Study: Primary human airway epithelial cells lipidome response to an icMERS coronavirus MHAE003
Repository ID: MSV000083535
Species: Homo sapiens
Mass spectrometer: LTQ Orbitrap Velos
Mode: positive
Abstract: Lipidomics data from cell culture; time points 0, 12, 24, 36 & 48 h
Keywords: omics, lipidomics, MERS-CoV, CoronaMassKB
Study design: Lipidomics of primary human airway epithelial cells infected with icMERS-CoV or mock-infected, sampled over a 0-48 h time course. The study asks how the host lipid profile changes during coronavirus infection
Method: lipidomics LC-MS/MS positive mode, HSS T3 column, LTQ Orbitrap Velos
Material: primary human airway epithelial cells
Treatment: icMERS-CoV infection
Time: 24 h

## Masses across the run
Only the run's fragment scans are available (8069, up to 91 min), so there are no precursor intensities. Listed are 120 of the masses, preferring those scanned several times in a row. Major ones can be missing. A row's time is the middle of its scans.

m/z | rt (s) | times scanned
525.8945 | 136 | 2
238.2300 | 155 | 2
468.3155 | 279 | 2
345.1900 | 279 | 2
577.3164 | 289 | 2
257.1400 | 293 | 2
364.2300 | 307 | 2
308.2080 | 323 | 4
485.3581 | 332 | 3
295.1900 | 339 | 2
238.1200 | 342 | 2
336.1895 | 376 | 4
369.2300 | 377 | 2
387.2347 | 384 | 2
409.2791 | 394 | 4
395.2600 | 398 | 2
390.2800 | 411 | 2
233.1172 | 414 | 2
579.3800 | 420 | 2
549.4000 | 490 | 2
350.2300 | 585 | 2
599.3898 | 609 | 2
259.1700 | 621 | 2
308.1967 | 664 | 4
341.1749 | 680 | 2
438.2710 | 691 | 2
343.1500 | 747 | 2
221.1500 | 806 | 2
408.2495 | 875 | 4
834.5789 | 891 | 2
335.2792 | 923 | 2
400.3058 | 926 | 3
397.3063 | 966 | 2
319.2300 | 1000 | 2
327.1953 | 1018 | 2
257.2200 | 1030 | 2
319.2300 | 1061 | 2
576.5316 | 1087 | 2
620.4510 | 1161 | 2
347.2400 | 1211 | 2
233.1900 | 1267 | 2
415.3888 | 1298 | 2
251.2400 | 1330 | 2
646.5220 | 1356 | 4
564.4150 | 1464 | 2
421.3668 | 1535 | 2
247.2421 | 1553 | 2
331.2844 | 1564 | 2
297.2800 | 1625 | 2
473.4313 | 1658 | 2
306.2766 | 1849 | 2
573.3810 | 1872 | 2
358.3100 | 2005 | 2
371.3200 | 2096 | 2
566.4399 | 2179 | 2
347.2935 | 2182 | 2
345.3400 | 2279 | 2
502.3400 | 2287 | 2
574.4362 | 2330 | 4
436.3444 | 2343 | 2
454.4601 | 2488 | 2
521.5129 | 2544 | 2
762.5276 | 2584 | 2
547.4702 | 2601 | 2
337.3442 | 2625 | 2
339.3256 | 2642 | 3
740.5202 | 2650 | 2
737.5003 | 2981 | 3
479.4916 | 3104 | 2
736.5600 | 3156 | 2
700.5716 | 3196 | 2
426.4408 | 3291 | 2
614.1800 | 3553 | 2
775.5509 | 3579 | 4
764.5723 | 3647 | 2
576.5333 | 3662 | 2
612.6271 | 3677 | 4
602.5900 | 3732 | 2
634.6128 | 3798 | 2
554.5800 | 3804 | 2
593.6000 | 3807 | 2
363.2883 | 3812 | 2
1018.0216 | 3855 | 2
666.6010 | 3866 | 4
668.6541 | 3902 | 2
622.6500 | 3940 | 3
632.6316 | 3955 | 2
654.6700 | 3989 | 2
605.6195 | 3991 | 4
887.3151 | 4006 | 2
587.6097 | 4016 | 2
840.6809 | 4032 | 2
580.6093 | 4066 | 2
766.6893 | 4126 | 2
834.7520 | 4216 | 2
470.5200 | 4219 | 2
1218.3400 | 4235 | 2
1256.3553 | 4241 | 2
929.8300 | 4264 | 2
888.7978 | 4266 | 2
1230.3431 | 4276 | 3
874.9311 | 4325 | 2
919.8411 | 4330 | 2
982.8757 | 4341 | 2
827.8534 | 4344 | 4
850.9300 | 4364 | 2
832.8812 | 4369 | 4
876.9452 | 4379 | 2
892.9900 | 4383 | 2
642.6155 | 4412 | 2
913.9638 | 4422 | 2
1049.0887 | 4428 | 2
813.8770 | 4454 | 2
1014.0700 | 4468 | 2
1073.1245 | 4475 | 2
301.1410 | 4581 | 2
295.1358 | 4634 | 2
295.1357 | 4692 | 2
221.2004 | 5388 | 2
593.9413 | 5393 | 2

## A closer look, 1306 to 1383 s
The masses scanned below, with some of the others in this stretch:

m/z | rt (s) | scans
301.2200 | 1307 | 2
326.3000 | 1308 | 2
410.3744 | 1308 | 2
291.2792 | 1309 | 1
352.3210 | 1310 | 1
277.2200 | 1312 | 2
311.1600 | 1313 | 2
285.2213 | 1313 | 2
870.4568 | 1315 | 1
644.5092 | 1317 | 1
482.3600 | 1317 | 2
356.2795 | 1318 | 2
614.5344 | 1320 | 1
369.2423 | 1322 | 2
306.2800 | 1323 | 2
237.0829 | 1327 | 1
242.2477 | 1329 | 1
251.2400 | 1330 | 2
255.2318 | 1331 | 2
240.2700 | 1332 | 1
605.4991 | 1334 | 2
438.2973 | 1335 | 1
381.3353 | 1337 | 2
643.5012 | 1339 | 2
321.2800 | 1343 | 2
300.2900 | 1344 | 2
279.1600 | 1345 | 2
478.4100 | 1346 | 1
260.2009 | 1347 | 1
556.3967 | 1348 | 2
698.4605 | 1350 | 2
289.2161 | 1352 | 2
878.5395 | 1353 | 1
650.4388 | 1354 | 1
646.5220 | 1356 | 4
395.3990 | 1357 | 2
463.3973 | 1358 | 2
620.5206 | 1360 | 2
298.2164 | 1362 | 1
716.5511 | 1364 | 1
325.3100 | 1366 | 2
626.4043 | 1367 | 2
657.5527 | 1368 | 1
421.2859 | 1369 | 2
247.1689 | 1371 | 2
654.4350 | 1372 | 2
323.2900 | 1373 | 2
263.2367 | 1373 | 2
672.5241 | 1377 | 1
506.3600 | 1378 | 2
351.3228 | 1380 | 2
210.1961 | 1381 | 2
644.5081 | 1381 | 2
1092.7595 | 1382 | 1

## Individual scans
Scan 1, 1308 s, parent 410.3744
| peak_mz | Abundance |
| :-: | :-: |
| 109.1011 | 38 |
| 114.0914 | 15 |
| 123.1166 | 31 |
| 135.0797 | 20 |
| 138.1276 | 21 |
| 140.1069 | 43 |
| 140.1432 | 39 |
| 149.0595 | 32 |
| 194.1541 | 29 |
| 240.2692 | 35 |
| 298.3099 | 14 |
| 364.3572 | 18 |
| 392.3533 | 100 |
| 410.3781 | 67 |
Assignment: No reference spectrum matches. No confident formula. Low-mass fragments fit 140.1432 C9H18N+, 138.1276 C9H16N+, 123.1166 C9H15+, 109.1011 C8H13+.

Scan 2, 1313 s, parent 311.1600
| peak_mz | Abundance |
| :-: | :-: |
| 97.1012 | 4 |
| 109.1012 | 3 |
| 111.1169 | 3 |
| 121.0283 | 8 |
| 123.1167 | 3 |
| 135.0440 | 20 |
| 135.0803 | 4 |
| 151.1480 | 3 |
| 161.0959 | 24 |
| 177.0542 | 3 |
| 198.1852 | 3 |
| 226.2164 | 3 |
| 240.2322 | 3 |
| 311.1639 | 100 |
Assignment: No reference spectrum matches. Candidate ion formulas, none certain: C15H23N2O5+, score 0.19. Low-mass fragments fit 151.1480 C11H19+, 123.1167 C9H15+, 111.1169 C8H15+, 109.1012 C8H13+, 97.1012 C7H13+.

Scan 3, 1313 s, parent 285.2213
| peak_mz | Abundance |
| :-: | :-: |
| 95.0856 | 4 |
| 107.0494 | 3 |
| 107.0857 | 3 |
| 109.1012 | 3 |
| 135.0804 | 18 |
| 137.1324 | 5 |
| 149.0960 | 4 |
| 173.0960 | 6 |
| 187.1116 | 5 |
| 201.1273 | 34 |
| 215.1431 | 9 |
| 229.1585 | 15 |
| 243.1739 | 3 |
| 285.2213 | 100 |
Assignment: The ion is C20H29O+. Estimated probability 1.00.
Assigned peaks:
285.2213: precursor
243.1739: C17H23O+
229.1585: C16H21O+
215.1431: C15H19O+
201.1273: C14H17O+
187.1116: C13H15O+
173.0960: C12H13O+
149.0960: C10H13O+
137.1324: C10H17+
135.0804: C9H11O+
109.1012: C8H13+
107.0857: C8H11+
107.0494: C7H7O+
95.0856: C7H11+

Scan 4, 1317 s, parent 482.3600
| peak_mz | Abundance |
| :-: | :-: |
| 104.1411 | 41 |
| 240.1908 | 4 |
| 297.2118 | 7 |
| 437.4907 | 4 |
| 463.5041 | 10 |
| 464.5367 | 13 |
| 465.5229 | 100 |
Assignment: The ion is C24H53NO6P+. This scan alone may not settle the call.

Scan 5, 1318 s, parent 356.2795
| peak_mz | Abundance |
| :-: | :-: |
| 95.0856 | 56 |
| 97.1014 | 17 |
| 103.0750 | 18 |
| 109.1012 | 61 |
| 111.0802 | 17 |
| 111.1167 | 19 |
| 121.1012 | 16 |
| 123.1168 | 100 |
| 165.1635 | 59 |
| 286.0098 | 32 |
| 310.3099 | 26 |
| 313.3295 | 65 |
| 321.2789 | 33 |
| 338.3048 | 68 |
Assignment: Tentative composition C20H38NO4+. This scan alone may not settle the call. Estimated probability 0.64.
Assigned peaks:
165.1635: C12H21+
123.1168: C9H15+
121.1012: C9H13+
111.1167: C8H15+
111.0802: C7H11O+
109.1012: C8H13+
103.0750: C5H11O2+
97.1014: C7H13+
95.0856: C7H11+

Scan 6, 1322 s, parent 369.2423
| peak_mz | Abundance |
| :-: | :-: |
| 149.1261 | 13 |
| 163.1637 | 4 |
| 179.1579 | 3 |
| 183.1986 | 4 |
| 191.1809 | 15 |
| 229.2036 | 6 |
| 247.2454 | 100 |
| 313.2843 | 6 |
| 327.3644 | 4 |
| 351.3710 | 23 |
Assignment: The ion is C24H33O3+. This scan alone may not settle the call. Some main peaks are unassigned, so the spectrum may be mixed.

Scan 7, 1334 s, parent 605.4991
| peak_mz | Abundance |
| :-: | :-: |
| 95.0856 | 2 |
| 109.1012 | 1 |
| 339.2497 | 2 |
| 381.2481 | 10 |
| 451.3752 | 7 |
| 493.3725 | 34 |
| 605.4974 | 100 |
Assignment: Reads as inorganic or metal-containing ion. This scan alone may not settle the call. Estimated probability 0.78.

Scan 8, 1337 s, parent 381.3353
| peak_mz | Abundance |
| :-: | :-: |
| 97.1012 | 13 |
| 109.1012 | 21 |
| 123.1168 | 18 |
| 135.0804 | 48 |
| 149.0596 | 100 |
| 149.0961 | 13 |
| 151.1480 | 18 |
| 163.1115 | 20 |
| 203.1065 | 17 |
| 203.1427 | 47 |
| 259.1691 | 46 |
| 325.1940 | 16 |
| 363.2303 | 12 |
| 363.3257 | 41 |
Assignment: Precursor ion composition C24H45O3+; no structure assigned.
Assigned peaks:
363.3257: C24H43O2+
203.1427: C14H19O+
163.1115: C11H15O+
151.1480: C11H19+
149.0961: C10H13O+
135.0804: C9H11O+
123.1168: C9H15+
109.1012: C8H13+
97.1012: C7H13+

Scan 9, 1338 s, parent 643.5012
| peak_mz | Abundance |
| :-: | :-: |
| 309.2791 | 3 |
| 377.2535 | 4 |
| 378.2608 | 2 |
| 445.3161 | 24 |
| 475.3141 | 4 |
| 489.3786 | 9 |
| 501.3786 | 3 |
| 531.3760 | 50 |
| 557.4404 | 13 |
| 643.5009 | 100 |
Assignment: Reads as inorganic or metal-containing ion. This scan alone may not settle the call. Estimated probability 0.78.

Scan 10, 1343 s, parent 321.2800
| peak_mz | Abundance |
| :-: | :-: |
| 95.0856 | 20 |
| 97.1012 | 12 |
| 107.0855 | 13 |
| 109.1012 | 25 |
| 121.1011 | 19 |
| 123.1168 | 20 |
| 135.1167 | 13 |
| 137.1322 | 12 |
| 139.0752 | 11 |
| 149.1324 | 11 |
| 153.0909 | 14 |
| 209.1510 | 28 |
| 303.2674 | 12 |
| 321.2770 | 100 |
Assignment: Tentative composition C21H37O2+. Estimated probability 0.74.
Assigned peaks:
321.2770: precursor
303.2674: C21H35O+
153.0909: C9H13O2+
149.1324: C11H17+
139.0752: C8H11O2+
137.1322: C10H17+
135.1167: C10H15+
123.1168: C9H15+
121.1011: C9H13+
109.1012: C8H13+
107.0855: C8H11+
97.1012: C7H13+
95.0856: C7H11+

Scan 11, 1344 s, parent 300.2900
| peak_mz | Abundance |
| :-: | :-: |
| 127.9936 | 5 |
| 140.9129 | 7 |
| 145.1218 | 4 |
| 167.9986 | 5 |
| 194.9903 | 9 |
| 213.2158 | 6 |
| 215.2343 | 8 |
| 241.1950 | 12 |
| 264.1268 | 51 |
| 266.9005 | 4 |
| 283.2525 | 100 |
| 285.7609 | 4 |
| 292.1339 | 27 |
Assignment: The ion is C18H38NO2+.

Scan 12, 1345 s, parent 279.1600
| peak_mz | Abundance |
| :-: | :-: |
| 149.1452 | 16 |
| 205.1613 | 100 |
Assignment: Tentative composition C16H23O4+. This scan alone may not settle the call. Some main peaks are unassigned, so the spectrum may be mixed.

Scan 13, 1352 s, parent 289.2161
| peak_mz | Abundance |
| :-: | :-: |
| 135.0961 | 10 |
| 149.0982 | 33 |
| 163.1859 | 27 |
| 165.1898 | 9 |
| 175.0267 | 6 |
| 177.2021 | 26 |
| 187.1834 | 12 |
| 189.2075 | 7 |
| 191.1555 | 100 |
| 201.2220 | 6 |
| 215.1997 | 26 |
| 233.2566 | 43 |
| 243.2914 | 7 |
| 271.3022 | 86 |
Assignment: The ion is C19H29O2+. This scan alone may not settle the call. Some main peaks are unassigned, so the spectrum may be mixed.

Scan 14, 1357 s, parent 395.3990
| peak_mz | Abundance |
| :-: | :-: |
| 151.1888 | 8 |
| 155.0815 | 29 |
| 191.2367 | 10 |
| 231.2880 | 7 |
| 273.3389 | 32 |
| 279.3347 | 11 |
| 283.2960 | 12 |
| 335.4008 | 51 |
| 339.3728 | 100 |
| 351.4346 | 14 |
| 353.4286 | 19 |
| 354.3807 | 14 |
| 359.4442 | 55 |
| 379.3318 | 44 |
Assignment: Tentative composition C25H51N2O+. Some main peaks are unassigned, so the spectrum may be mixed.

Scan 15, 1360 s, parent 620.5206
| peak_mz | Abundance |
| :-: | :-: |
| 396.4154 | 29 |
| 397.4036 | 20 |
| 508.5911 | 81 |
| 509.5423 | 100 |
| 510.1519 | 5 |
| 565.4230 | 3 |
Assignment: Reads as inorganic or metal-containing ion. Estimated probability 0.80.

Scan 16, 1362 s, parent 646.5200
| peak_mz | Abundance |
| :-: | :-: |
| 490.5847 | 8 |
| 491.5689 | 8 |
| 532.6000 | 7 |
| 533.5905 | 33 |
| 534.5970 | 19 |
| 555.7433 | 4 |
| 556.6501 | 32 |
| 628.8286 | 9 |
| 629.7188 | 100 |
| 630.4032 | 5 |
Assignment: Reads as inorganic or metal-containing ion. This scan alone may not settle the call. Estimated probability 0.77.

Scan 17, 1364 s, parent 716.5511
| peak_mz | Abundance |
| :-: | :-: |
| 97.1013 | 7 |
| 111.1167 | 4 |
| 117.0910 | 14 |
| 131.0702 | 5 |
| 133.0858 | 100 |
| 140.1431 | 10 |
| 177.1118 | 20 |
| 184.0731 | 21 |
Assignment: Likely formula C36H74O12 ([M+NH4]+, ion C36H78NO12+). Estimated probability 0.95.
Assigned peaks:
177.1118: C8H17O4+
133.0858: C6H13O3+
131.0702: C6H11O3+
117.0910: C6H13O2+
97.1013: C7H13+
Ranked candidates for C36H74O12 [M+NH4]+:
CCCCCCCCCCCCCCOCCOCCOCCOCCOCCOCCOCCOCCOCCOCCOCCO: 0.52
other: 0.48

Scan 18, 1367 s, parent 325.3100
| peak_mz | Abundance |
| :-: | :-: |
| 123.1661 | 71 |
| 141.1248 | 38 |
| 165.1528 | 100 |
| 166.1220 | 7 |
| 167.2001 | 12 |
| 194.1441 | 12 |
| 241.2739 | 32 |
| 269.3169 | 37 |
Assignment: The ion is C21H41O2+. This scan alone may not settle the call. Some main peaks are unassigned, so the spectrum may be mixed.

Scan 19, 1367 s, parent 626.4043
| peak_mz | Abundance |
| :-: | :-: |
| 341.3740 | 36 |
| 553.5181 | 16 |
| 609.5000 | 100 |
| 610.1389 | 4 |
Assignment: The ion is C37H56NO7+. This scan alone may not settle the call. Some main peaks are unassigned, so the spectrum may be mixed.

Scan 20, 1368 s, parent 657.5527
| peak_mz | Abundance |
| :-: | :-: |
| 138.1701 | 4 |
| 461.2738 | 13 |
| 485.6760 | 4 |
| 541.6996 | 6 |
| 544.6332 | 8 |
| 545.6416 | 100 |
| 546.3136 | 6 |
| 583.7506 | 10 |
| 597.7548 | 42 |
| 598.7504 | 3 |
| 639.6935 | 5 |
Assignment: Reads as inorganic or metal-containing ion. This scan alone may not settle the call. Estimated probability 0.78.

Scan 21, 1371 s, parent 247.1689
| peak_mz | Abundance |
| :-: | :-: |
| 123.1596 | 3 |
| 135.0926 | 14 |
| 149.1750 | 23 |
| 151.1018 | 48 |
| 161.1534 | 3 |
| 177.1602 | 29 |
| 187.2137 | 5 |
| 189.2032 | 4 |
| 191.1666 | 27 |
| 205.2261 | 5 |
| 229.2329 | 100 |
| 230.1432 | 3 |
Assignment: The ion is C16H23O2+. This scan alone may not settle the call. Some main peaks are unassigned, so the spectrum may be mixed.

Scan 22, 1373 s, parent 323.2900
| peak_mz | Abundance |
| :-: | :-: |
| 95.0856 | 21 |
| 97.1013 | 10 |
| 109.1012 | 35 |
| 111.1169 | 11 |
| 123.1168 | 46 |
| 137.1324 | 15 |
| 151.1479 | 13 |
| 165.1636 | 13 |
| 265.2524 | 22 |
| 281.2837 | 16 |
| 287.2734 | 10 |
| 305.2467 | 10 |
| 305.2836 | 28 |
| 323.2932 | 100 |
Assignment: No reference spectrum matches. No confident formula. Low-mass fragments fit 123.1168 C9H15+, 111.1169 C8H15+, 109.1012 C8H13+, 97.1013 C7H13+, 95.0856 C7H11+.

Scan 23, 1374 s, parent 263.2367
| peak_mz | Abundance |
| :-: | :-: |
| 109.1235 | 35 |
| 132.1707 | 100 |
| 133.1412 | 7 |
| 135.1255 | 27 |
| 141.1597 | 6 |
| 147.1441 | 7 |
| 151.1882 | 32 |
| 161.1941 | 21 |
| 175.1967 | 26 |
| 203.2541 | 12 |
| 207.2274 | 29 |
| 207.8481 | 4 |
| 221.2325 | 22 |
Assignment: The ion is C18H31O+. This scan alone may not settle the call. Some main peaks are unassigned, so the spectrum may be mixed.

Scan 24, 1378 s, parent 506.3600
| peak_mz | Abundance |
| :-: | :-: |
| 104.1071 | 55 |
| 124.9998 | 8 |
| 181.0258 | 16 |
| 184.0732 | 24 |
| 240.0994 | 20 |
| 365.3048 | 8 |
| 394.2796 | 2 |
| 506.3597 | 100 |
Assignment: Likely formula C26H52NO6P ([M+H]+, ion C26H53NO6P+). Estimated probability 0.98.
Assigned peaks:
506.3597: precursor
365.3048: C23H41O3+
240.0994: C8H19NO5P+
184.0732: C5H15NO4P+
181.0258: C5H10O5P+
124.9998: C2H6O4P+
104.1071: C5H14NO+

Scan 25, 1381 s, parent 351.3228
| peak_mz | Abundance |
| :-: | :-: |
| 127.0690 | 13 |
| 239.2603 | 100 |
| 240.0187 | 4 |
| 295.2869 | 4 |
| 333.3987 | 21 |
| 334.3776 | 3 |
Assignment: Likely formula C19H38N6 ([M+H]+, ion C19H39N6+). This scan alone may not settle the call. Estimated probability 0.74.
Assigned peaks:
295.2869: C17H35N4+
Ranked candidates for C19H38N6 [M+H]+:
CC(C)(C)CC(C)(C)Nc1nc(N)nc(NC(C)(C)CC(C)(C)C)n1 (in silico): 0.13
other: 0.87

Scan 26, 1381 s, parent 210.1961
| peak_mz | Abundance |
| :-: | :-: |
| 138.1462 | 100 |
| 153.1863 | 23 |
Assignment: The ion is C12H24N3+. This scan alone may not settle the call. Some main peaks are unassigned, so the spectrum may be mixed.

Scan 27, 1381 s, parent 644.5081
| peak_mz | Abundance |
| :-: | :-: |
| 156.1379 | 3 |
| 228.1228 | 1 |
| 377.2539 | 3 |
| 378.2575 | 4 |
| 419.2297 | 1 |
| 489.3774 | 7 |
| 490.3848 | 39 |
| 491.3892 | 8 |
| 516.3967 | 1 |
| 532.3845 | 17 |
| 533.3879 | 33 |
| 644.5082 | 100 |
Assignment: Reads as inorganic or metal-containing ion. This scan alone may not settle the call. Estimated probability 0.75.

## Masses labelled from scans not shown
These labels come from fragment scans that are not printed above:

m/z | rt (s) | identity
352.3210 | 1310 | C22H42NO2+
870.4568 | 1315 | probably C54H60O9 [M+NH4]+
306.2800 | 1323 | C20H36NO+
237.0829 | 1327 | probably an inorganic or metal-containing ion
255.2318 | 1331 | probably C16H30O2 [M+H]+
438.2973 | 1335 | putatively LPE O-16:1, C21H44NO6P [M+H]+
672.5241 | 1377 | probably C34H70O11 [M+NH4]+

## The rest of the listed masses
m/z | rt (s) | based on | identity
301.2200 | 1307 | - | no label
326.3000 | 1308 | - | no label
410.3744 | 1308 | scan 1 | no label
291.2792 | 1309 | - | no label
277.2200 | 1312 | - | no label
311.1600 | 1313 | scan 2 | no label
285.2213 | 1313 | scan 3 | C20H29O+
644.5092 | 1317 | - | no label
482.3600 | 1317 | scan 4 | probably C24H53NO6P+
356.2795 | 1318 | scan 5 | tentatively C20H38NO4+
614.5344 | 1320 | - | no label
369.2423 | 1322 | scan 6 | probably C24H33O3+ (the spectrum may be mixed)
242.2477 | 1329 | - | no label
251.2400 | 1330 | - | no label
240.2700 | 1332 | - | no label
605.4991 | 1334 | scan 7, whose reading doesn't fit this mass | no label
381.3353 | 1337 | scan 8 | C24H45O3+
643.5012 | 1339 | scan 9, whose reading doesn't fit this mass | no label
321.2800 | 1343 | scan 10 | tentatively C21H37O2+
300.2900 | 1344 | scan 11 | probably C18H38NO2+
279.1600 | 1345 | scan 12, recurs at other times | tentatively C16H23O4+ (the spectrum may be mixed) (perhaps background, or a peak's tail)
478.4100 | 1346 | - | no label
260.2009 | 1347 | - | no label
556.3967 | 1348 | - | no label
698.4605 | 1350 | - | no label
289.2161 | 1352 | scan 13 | probably C19H29O2+ (the spectrum may be mixed)
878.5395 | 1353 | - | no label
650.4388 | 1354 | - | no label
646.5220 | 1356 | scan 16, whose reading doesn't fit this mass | no label
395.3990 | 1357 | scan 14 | tentatively C25H51N2O+ (the spectrum may be mixed)
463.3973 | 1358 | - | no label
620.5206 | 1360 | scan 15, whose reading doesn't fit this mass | no label
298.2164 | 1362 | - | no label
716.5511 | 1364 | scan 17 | probably C36H74O12 [M+NH4]+
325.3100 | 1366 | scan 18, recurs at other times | probably C21H41O2+ (the spectrum may be mixed) (perhaps background, or a peak's tail)
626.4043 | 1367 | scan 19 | probably C37H56NO7+ (the spectrum may be mixed)
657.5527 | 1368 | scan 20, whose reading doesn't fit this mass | no label
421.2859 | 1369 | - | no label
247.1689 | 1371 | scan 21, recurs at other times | probably C16H23O2+ (the spectrum may be mixed) (perhaps background, or a peak's tail)
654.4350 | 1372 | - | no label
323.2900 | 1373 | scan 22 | no label
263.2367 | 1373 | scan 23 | probably C18H31O+ (the spectrum may be mixed)
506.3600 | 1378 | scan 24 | probably C26H52NO6P [M+H]+
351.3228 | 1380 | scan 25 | probably C19H38N6 [M+H]+
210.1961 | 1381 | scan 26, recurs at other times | probably C12H24N3+ (the spectrum may be mixed) (perhaps background, or a peak's tail)
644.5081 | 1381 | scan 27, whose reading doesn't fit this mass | no label
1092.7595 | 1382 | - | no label